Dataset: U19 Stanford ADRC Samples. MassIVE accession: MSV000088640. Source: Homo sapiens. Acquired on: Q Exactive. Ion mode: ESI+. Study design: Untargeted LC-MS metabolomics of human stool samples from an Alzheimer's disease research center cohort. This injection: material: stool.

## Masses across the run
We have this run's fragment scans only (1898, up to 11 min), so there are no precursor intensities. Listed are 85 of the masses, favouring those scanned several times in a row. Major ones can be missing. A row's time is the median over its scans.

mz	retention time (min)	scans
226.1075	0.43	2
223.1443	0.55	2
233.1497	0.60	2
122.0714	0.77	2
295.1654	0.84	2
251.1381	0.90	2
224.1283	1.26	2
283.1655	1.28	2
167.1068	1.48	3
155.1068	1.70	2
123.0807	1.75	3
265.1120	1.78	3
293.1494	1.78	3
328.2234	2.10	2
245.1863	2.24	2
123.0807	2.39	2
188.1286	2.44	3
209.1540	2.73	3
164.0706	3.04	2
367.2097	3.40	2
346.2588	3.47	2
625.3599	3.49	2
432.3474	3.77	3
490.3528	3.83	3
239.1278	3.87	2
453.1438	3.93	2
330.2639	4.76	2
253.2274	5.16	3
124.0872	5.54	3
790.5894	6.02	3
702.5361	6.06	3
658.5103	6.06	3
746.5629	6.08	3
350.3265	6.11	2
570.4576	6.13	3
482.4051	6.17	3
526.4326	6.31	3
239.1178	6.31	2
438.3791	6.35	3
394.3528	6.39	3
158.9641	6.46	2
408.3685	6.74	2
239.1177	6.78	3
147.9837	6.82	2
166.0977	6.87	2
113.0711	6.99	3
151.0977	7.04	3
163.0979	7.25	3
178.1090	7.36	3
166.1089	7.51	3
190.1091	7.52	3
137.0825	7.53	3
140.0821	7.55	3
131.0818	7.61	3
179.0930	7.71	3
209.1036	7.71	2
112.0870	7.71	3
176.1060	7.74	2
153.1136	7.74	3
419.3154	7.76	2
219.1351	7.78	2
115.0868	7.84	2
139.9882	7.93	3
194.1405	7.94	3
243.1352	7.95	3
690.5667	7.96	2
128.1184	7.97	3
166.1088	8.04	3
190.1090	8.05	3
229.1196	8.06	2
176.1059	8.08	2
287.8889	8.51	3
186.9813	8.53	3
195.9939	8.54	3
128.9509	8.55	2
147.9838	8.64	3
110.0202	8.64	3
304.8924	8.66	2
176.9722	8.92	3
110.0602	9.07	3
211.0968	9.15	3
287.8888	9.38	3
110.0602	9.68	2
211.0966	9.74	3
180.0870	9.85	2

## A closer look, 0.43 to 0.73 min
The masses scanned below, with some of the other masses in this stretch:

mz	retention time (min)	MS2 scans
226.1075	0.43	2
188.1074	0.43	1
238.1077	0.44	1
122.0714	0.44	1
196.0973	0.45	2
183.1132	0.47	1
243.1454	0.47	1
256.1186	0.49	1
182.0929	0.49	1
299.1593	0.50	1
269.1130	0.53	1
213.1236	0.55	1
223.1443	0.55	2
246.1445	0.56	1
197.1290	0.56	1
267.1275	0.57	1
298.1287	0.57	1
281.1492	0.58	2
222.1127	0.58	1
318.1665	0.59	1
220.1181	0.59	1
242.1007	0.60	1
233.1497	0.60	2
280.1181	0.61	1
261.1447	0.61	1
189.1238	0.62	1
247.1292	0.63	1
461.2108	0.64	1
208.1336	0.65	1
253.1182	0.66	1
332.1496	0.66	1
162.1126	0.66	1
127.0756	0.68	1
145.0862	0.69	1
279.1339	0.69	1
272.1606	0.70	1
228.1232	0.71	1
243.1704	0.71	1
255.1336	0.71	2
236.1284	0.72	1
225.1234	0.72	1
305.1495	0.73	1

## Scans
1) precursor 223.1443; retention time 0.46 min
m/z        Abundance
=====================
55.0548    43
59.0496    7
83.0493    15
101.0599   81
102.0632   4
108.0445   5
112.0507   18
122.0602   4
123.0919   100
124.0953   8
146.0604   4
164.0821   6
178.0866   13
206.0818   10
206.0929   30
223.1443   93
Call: Composition C12H19N2O2+; not identified further.
Annotated peaks: 55.0548 C4H7+ | 59.0496 C3H7O+ | 83.0493 C5H7O+ | 101.0599 C5H9O2+ | 108.0445 C6H6NO+ | 123.0919 C7H11N2+ | 178.0866 C10H12NO2+ (C2H7N lost) | 223.1443 C12H19N2O2+ precursor

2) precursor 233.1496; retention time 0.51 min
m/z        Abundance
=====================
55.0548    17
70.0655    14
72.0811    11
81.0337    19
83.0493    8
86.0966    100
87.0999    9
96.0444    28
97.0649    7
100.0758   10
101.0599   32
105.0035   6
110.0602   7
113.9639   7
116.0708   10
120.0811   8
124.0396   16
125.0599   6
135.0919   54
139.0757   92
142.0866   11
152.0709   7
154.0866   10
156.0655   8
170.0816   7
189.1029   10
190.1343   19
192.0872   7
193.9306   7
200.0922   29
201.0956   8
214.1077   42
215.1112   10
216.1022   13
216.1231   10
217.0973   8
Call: C10H21N2O4+; most likely C10H17NO4 as [M+NH4]+. No structure assigned.
Annotated peaks: 55.0548 C4H7+ | 70.0655 C4H8N+ | 72.0811 C4H10N+ | 81.0337 C5H5O+ | 83.0493 C5H7O+ | 86.0966 C5H12N+ | 96.0444 C5H6NO+ | 97.0649 C6H9O+ | 100.0758 C5H10NO+ | 101.0599 C5H9O2+ | 110.0602 C6H8NO+ | 116.0708 C5H10NO2+ | 120.0811 C8H10N+ | 124.0396 C6H6NO2+ | 125.0599 C7H9O2+ | 135.0919 C8H11N2+ | 139.0757 C8H11O2+ | 142.0866 C7H12NO2+ (C3H9NO2 lost) | 152.0709 C8H10NO2+ | 154.0866 C8H12NO2+ | 156.0655 C7H10NO3+ | 170.0816 C8H12NO3+ | 216.1231 C10H18NO4+ (NH3 lost)

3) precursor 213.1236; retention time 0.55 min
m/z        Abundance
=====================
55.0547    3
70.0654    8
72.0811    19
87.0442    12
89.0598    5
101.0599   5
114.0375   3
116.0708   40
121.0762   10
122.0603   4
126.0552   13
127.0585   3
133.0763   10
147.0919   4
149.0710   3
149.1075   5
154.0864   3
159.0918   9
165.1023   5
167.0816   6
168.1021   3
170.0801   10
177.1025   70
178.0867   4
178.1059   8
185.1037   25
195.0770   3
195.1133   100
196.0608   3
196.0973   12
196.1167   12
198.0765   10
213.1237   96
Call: C10H17N2O3+; most likely C10H16N2O3 as [M+H]+. No structure assigned.
Candidates for C10H16N2O3 [M+H]+, with the chance of each: OCCc1cnc(CCO)c(CCO)n1 (in silico), p=0.16 | other, p=0.84
Annotated peaks: 70.0654 C4H8N+ | 72.0811 C4H10N+ | 87.0442 C4H7O2+ | 89.0598 C4H9O2+ | 101.0599 C5H9O2+ | 116.0708 C5H10NO2+ (C5H7NO lost) | 121.0762 C7H9N2+ (C3H8O3 lost) | 126.0552 C6H8NO2+ (C4H9NO lost) | 133.0763 C8H9N2+ | 147.0919 C9H11N2+ | 149.1075 C9H13N2+ (CH2O2 + H2O lost) | 159.0918 C10H11N2+ (3 H2O lost) | 165.1023 C9H13N2O+ (CH4O2 lost) | 167.0816 C8H11N2O2+ (C2H6O lost) | 177.1025 C10H13N2O+ (2 H2O lost) | 195.1133 C10H15N2O2+ (H2O lost) | 196.0973 C10H14NO3+ (NH3 lost) | 213.1237 C10H17N2O3+ precursor

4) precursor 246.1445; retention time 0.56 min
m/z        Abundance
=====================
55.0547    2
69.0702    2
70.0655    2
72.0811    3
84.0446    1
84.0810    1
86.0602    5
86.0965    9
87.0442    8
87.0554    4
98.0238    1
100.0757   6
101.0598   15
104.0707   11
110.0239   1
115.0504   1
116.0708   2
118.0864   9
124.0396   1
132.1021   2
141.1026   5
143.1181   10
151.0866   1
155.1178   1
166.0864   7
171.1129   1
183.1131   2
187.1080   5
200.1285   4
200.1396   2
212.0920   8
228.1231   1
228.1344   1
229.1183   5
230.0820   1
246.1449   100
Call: C10H20N3O4+; most likely C10H19N3O4 as [M+H]+. No structure assigned. Likely class: Carboxylic acids and derivatives.
Candidates for C10H19N3O4 [M+H]+, with the chance of each: Asparaginyl-Isoleucine, CCC(C)C(NC(=O)C(N)CC(N)=O)C(=O)O, p=0.06 | Asn-Leu, CC(C)CC(NC(=O)C(N)CC(N)=O)C(=O)O, p=0.05 | other, p=0.89
Annotated peaks: 55.0547 C4H7+ | 69.0702 C5H9+ | 70.0655 C4H8N+ | 72.0811 C4H10N+ | 84.0446 C4H6NO+ | 84.0810 C5H10N+ | 86.0602 C4H8NO+ | 86.0965 C5H12N+ | 87.0442 C4H7O2+ | 87.0554 C3H7N2O+ | 98.0238 C4H4NO2+ | 100.0757 C5H10NO+ | 101.0598 C5H9O2+ | 104.0707 C4H10NO2+ | 110.0239 C5H4NO2+ | 115.0504 C4H7N2O2+ | 116.0708 C5H10NO2+ | 118.0864 C5H12NO2+ | 124.0396 C6H6NO2+ | 132.1021 C6H14NO2+ | 141.1026 C7H13N2O+ | 143.1181 C7H15N2O+ | 151.0866 C8H11N2O+ | 155.1178 C8H15N2O+ (C2H5NO3 lost) | 166.0864 C9H12NO2+ | 171.1129 C8H15N2O2+ (C2H5NO2 lost) | 183.1131 C9H15N2O2+ (CH5NO2 lost) | 187.1080 C8H15N2O3+ (C2H5NO lost) | 200.1396 C9H18N3O2+ (CH2O2 lost) | 228.1344 C10H18N3O3+ (H2O lost) | 229.1183 C10H17N2O4+ (NH3 lost) | 246.1449 C10H20N3O4+ precursor

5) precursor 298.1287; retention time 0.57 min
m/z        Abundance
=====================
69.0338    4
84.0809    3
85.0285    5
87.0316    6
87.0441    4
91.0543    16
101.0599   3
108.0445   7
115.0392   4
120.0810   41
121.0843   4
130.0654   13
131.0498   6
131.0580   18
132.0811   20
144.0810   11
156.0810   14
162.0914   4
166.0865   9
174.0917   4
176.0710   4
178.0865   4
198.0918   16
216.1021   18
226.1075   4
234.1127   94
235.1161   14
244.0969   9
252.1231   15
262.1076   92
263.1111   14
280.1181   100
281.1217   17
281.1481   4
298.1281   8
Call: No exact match. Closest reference: a known compound, O=CC(NC(Cc1ccccc1)C(=O)O)C(O)C(O)C(O)CO ([M+H]+ 328.1391), shifted by -30.0106 (-CH2O). Ion C14H20NO6+, neutral C14H19NO6. The formula is firmer than the structure.
Annotated peaks: 69.0338 C4H5O+ | 85.0285 C4H5O2+ | 87.0441 C4H7O2+ | 91.0543 C7H7+ | 120.0810 C8H10N+ | 130.0654 C9H8N+ | 131.0498 C9H7O+ | 132.0811 C9H10N+ | 144.0810 C10H10N+ | 156.0810 C11H10N+ | 162.0914 C10H12NO+ | 166.0865 C9H12NO2+ | 174.0917 C11H12NO+ | 178.0865 C10H12NO2+ | 198.0918 C13H12NO+ | 216.1021 C13H14NO2+ | 234.1127 C13H16NO3+ (CH2O2 + H2O lost) | 244.0969 C14H14NO3+ (3 H2O lost) | 252.1231 C13H18NO4+ (CH2O2 lost) | 262.1076 C14H16NO4+ (2 H2O lost) | 280.1181 C14H18NO5+ (H2O lost) | 298.1281 C14H20NO6+ precursor

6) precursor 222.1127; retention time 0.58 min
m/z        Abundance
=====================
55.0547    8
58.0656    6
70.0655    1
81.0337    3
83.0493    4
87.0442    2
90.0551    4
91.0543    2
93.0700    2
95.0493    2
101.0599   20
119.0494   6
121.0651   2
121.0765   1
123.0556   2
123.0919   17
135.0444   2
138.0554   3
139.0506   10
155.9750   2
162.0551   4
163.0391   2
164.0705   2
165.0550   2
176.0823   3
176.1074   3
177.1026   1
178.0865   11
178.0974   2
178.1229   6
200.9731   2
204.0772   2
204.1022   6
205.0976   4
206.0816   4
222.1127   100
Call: Composition C12H16NO3+; not identified further.
Annotated peaks: 55.0547 C4H7+ | 58.0656 C3H8N+ | 70.0655 C4H8N+ | 81.0337 C5H5O+ | 83.0493 C5H7O+ | 87.0442 C4H7O2+ | 90.0551 C3H8NO2+ | 91.0543 C7H7+ | 93.0700 C7H9+ | 95.0493 C6H7O+ | 101.0599 C5H9O2+ | 119.0494 C8H7O+ | 121.0651 C8H9O+ | 135.0444 C8H7O2+ (C4H9NO lost) | 138.0554 C7H8NO2+ (C5H8O lost) | 162.0551 C9H8NO2+ (C3H8O lost) | 163.0391 C9H7O3+ (C3H9N lost) | 164.0705 C9H10NO2+ (C3H6O lost) | 165.0550 C9H9O3+ (C3H7N lost) | 176.1074 C11H14NO+ (CH2O2 lost) | 178.0865 C10H12NO2+ (C2H4O lost) | 178.1229 C11H16NO+ (CO2 lost) | 204.1022 C12H14NO2+ (H2O lost) | 206.0816 C11H12NO3+ (CH4 lost) | 222.1127 C12H16NO3+ precursor

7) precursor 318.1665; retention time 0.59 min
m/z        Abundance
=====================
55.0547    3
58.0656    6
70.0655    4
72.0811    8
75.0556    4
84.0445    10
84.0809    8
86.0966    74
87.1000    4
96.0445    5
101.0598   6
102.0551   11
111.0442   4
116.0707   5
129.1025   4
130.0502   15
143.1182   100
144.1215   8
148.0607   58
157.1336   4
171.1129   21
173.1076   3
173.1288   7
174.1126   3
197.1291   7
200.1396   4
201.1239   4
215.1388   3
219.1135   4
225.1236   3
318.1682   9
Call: C13H24N3O6+; most likely C13H23N3O6 as [M+H]+. No structure assigned.
Annotated peaks: 58.0656 C3H8N+ | 70.0655 C4H8N+ | 72.0811 C4H10N+ | 84.0445 C4H6NO+ | 84.0809 C5H10N+ | 86.0966 C5H12N+ | 96.0445 C5H6NO+ | 101.0598 C5H9O2+ | 102.0551 C4H8NO2+ | 116.0707 C5H10NO2+ | 129.1025 C6H13N2O+ | 130.0502 C5H8NO3+ | 143.1182 C7H15N2O+ | 148.0607 C5H10NO4+ | 157.1336 C8H17N2O+ | 171.1129 C8H15N2O2+ | 173.1288 C8H17N2O2+ | 197.1291 C10H17N2O2+ | 201.1239 C9H17N2O3+ | 318.1682 C13H24N3O6+ precursor

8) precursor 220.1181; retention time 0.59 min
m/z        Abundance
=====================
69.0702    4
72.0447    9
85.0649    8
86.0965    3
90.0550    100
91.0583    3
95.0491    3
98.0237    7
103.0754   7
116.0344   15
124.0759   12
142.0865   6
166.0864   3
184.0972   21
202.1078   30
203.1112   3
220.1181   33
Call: Level 2: pantothenic acid | C9H17NO5 | [M+H]+ | CC(C)(CO)C(O)C(=O)NCCC(=O)O. Belongs to Organooxygen compounds.
Annotated peaks: 69.0702 C5H9+ | 72.0447 C3H6NO+ | 85.0649 C5H9O+ | 86.0965 C5H12N+ | 90.0550 C3H8NO2+ | 95.0491 C6H7O+ | 98.0237 C4H4NO2+ | 103.0754 C5H11O2+ (*C(O)C(C)(C)CO) | 116.0344 C4H6NO3+ (*C(=O)NCCC(=O)O) | 124.0759 C7H10NO+ | 142.0865 C7H12NO2+ (C2H6O3 lost) | 166.0864 C9H12NO2+ (3 H2O lost) | 184.0972 C9H14NO3+ (2 H2O lost) | 202.1078 C9H16NO4+ (H2O lost) | 220.1181 C9H18NO5+ precursor

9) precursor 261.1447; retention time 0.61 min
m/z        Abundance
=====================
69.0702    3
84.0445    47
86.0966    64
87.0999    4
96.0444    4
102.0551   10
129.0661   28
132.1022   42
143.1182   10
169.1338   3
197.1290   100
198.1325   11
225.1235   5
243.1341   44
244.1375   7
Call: C11H21N2O5+; most likely C11H20N2O5 as [M+H]+. No structure assigned. Likely class: Carboxylic acids and derivatives.
Candidates for C11H20N2O5 [M+H]+, with the chance of each: glutamylisoleucine, CCC(C)C(NC(=O)C(N)CCC(=O)O)C(=O)O, p=0.43 | Glu-Leu, CC(C)CC(NC(=O)C(N)CCC(=O)O)C(=O)O, p=0.03 | gamma-Glu-Ile, CCC(C)C(NC(=O)CCC(N)C(=O)O)C(=O)O, p=0.03 | other, p=0.51
Annotated peaks: 84.0445 C4H6NO+ | 86.0966 C5H12N+ | 102.0551 C4H8NO2+ | 129.0661 C5H9N2O2+ | 132.1022 C6H14NO2+ | 143.1182 C7H15N2O+ | 197.1290 C10H17N2O2+ (CH2O2 + H2O lost) | 225.1235 C11H17N2O3+ (2 H2O lost) | 243.1341 C11H19N2O4+ (H2O lost)

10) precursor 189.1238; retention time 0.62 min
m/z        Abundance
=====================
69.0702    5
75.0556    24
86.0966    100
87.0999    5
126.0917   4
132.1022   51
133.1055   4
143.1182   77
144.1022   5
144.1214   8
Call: C8H17N2O3+; most likely C8H16N2O3 as [M+H]+. No structure assigned. Likely class: Carboxylic acids and derivatives.
Candidates for C8H16N2O3 [M+H]+, with the chance of each: Gly-Ile, CCC(C)C(NC(=O)CN)C(=O)O, p=0.15 | Gly-Leu, CC(C)CC(NC(=O)CN)C(=O)O, p=0.12 | other, p=0.73
Annotated peaks: 69.0702 C5H9+ | 75.0556 C2H7N2O+ | 86.0966 C5H12N+ | 132.1022 C6H14NO2+ (C2H3NO lost) | 143.1182 C7H15N2O+ (CH2O2 lost) | 144.1022 C7H14NO2+ (CH3NO lost)

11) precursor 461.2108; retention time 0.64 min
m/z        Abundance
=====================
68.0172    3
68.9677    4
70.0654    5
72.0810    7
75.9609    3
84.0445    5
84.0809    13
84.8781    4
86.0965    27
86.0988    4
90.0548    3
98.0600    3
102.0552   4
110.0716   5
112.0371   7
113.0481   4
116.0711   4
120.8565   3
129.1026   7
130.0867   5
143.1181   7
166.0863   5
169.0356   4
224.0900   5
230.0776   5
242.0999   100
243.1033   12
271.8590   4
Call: Elutes with scan 8, and the two masses fit one molecule, C9H17NO5, as [M+H]+ there and [2M+Na]+ here. That would make the ion C18H34N2NaO10+.
Annotated peaks: 70.0654 C4H8N+ | 72.0810 C4H10N+ | 84.0445 C4H6NO+ | 84.0809 C5H10N+ | 86.0965 C5H12N+ | 112.0371 C3H7NNaO2+ | 129.1026 C6H13N2O+ | 130.0867 C6H12NO2+ | 143.1181 C7H15N2O+ | 166.0863 C9H12NO2+ | 224.0900 C9H15NNaO4+ | 242.0999 C9H17NNaO5+

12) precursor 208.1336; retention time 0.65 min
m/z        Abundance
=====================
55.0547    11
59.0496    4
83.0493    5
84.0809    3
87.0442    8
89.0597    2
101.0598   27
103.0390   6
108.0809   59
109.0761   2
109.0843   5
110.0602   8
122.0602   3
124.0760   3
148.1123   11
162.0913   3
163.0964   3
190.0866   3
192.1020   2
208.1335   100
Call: Composition C12H18NO2+; not identified further.
Annotated peaks: 55.0547 C4H7+ | 59.0496 C3H7O+ | 83.0493 C5H7O+ | 84.0809 C5H10N+ | 87.0442 C4H7O2+ | 101.0598 C5H9O2+ | 108.0809 C7H10N+ | 110.0602 C6H8NO+ (C6H10O lost) | 122.0602 C7H8NO+ (C5H10O lost) | 124.0760 C7H10NO+ (C5H8O lost) | 148.1123 C10H14N+ (C2H4O2 lost) | 162.0913 C10H12NO+ (C2H6O lost) | 208.1335 C12H18NO2+ precursor

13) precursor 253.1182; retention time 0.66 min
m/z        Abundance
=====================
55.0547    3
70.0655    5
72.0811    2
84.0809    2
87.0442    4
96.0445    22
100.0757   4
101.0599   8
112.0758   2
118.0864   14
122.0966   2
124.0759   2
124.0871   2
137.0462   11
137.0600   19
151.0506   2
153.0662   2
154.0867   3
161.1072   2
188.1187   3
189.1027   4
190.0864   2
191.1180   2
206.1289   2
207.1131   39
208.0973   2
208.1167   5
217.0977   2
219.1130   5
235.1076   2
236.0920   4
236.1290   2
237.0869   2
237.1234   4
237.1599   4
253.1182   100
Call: C12H17N2O4+; most likely C12H16N2O4 as [M+H]+. No structure assigned.
Annotated peaks: 55.0547 C4H7+ | 70.0655 C4H8N+ | 72.0811 C4H10N+ | 84.0809 C5H10N+ | 87.0442 C4H7O2+ | 96.0445 C5H6NO+ | 100.0757 C5H10NO+ | 101.0599 C5H9O2+ | 112.0758 C6H10NO+ | 118.0864 C5H12NO2+ | 122.0966 C8H12N+ | 124.0759 C7H10NO+ | 137.0600 C8H9O2+ | 151.0506 C7H7N2O2+ | 153.0662 C7H9N2O2+ | 154.0867 C8H12NO2+ (C4H5NO2 lost) | 161.1072 C10H13N2+ (C2H4O4 lost) | 189.1027 C11H13N2O+ (CH2O2 + H2O lost) | 191.1180 C11H15N2O+ (CH2O3 lost) | 207.1131 C11H15N2O2+ (CH2O2 lost) | 208.0973 C11H14NO3+ (CH3NO lost) | 217.0977 C12H13N2O2+ (2 H2O lost) | 235.1076 C12H15N2O3+ (H2O lost) | 236.0920 C12H14NO4+ (NH3 lost) | 237.0869 C11H13N2O4+ (CH4 lost) | 253.1182 C12H17N2O4+ precursor

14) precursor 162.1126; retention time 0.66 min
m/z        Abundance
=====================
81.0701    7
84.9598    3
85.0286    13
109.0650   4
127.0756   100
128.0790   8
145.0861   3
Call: C7H16NO3+; most likely C7H12O3 as [M+NH4]+. No structure assigned.
Annotated peaks: 81.0701 C6H9+ | 85.0286 C4H5O2+ | 127.0756 C7H11O2+ (H2O + NH3 lost)

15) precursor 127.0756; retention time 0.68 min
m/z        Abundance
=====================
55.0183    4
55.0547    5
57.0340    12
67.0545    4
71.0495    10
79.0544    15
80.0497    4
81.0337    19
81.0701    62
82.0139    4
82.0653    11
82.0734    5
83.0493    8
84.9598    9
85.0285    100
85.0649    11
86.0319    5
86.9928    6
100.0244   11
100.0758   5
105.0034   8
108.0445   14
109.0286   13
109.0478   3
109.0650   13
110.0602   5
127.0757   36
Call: Elutes with scan 14, and the two masses fit one molecule, C7H12O3, as [M+NH4]+ there and [M+H-H2O]+ here. So this ion is probably C7H11O2+.
Annotated peaks: 55.0547 C4H7+ (C3H4O2 lost) | 57.0340 C3H5O+ (C4H6O lost) | 71.0495 C4H7O+ (C3H4O lost) | 79.0544 C6H7+ (CH4O2 lost) | 81.0337 C5H5O+ (C2H6O lost) | 81.0701 C6H9+ (CH2O2 lost) | 83.0493 C5H7O+ (C2H4O lost) | 85.0285 C4H5O2+ (C3H6 lost) | 85.0649 C5H9O+ (C2H2O lost) | 109.0650 C7H9O+ (H2O lost) | 127.0757 C7H11O2+ precursor

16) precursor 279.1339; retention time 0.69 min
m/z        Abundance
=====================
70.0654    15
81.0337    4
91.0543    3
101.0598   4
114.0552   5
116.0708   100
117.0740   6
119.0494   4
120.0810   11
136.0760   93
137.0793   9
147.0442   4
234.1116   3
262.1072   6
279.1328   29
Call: Level 2: tyrosyl-proline | C14H18N2O4 | [M+H]+ | O=C(O)C1CCCN1C(=O)C(N)Cc1ccc(O)cc1. Class: Organic acids and derivatives / Carboxylic acids and derivatives.
Annotated peaks: 70.0654 C4H8N+ pyrrolinium (proline/pyrrolidine immonium) | 91.0543 C7H7+ benzyl/tropylium | 114.0552 C5H8NO2+ (*N1CCCC1C(=O)O) | 116.0708 C5H10NO2+ (*N1CCCC1C(=O)O) | 119.0494 C8H7O+ | 120.0810 C8H10N+ phenylalanine immonium | 136.0760 C8H10NO+ tyrosine immonium | 147.0442 C9H7O2+ | 262.1072 C14H16NO4+ (NH3 lost) | 279.1328 C14H19N2O4+ precursor

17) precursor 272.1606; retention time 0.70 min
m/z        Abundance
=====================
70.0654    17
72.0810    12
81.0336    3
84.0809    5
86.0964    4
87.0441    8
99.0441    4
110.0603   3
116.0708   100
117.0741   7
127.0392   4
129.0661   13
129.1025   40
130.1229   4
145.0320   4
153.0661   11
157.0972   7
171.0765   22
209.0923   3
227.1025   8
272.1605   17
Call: C12H22N3O4+; most likely C12H21N3O4 as [M+H]+. No structure assigned. Likely class: Carboxylic acids and derivatives.
Candidates for C12H21N3O4 [M+H]+, with the chance of each: Gly-Val-Pro, CC(C)C(NC(=O)CN)C(=O)N1CCCC1C(=O)O, p=0.13 | CCC(C)C(NC(N)=O)C(=O)N1CCCC1C(=O)O (in silico), p=0.04 | other, p=0.83
Annotated peaks: 70.0654 C4H8N+ | 72.0810 C4H10N+ | 84.0809 C5H10N+ | 87.0441 C4H7O2+ | 116.0708 C5H10NO2+ | 129.0661 C5H9N2O2+ | 129.1025 C6H13N2O+ | 153.0661 C7H9N2O2+ | 157.0972 C7H13N2O2+ | 171.0765 C7H11N2O3+ | 227.1025 C10H15N2O4+ (C2H7N lost) | 272.1605 C12H22N3O4+ precursor

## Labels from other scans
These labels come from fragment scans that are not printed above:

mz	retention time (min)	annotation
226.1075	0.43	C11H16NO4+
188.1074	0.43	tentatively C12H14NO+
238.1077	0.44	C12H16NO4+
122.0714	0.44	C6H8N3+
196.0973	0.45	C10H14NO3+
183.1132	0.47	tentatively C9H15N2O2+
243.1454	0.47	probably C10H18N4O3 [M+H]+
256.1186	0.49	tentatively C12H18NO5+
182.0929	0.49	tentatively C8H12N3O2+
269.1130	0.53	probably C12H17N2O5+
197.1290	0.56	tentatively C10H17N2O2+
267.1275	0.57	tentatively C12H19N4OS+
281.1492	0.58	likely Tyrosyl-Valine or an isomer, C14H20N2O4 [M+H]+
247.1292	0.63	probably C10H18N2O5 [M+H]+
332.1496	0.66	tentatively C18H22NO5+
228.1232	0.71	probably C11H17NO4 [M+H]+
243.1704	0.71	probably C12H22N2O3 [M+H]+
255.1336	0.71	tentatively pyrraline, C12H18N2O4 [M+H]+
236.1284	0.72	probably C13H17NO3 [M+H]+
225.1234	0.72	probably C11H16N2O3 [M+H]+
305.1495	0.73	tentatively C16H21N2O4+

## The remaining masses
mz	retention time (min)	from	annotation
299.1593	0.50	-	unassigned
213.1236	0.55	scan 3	probably C10H16N2O3 [M+H]+
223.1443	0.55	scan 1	C12H19N2O2+
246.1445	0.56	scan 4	probably C10H19N3O4 [M+H]+
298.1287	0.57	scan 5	probably C14H19NO6 [M+H]+
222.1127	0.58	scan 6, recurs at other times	C12H16NO3+ (perhaps background, or a peak's tail)
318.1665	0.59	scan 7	probably C13H23N3O6 [M+H]+
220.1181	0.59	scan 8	putatively pantothenic acid, C9H17NO5 [M+H]+
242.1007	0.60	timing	probably [M+Na]+ of the molecule that gives 220.1181 (putatively pantothenic acid)
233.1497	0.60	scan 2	probably C10H17NO4 [M+NH4]+
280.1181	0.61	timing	probably [M+H-H2O]+ of the molecule that gives 298.1287 (C14H19NO6)
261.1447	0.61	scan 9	probably C11H20N2O5 [M+H]+
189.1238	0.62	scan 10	probably C8H16N2O3 [M+H]+
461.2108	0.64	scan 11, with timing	probably [2M+Na]+ of the molecule that gives 220.1181 (putatively pantothenic acid)
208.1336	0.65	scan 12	C12H18NO2+
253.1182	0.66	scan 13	probably C12H16N2O4 [M+H]+
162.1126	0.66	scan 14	probably C7H12O3 [M+NH4]+
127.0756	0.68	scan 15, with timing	probably [M+H-H2O]+ of the molecule that gives 162.1126 (C7H12O3)
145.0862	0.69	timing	probably [M+H]+ of the molecule that gives 162.1126 (C7H12O3)
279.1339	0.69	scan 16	putatively tyrosyl-proline, C14H18N2O4 [M+H]+
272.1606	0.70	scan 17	probably C12H21N3O4 [M+H]+

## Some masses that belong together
- At 0.57 min, 2 masses probably come from one molecule, C14H19NO6: 298.1287 [M+H]+ and 280.1181 [M+H-H2O]+.
- At 0.59 min, 3 masses probably come from one molecule, putatively pantothenic acid (C9H17NO5): 220.1181 [M+H]+, 242.1007 [M+Na]+ and 461.2108 [2M+Na]+.
- At 0.66 min, 3 masses probably come from one molecule, C7H12O3: 162.1126 [M+NH4]+, 145.0862 [M+H]+ and 127.0756 [M+H-H2O]+.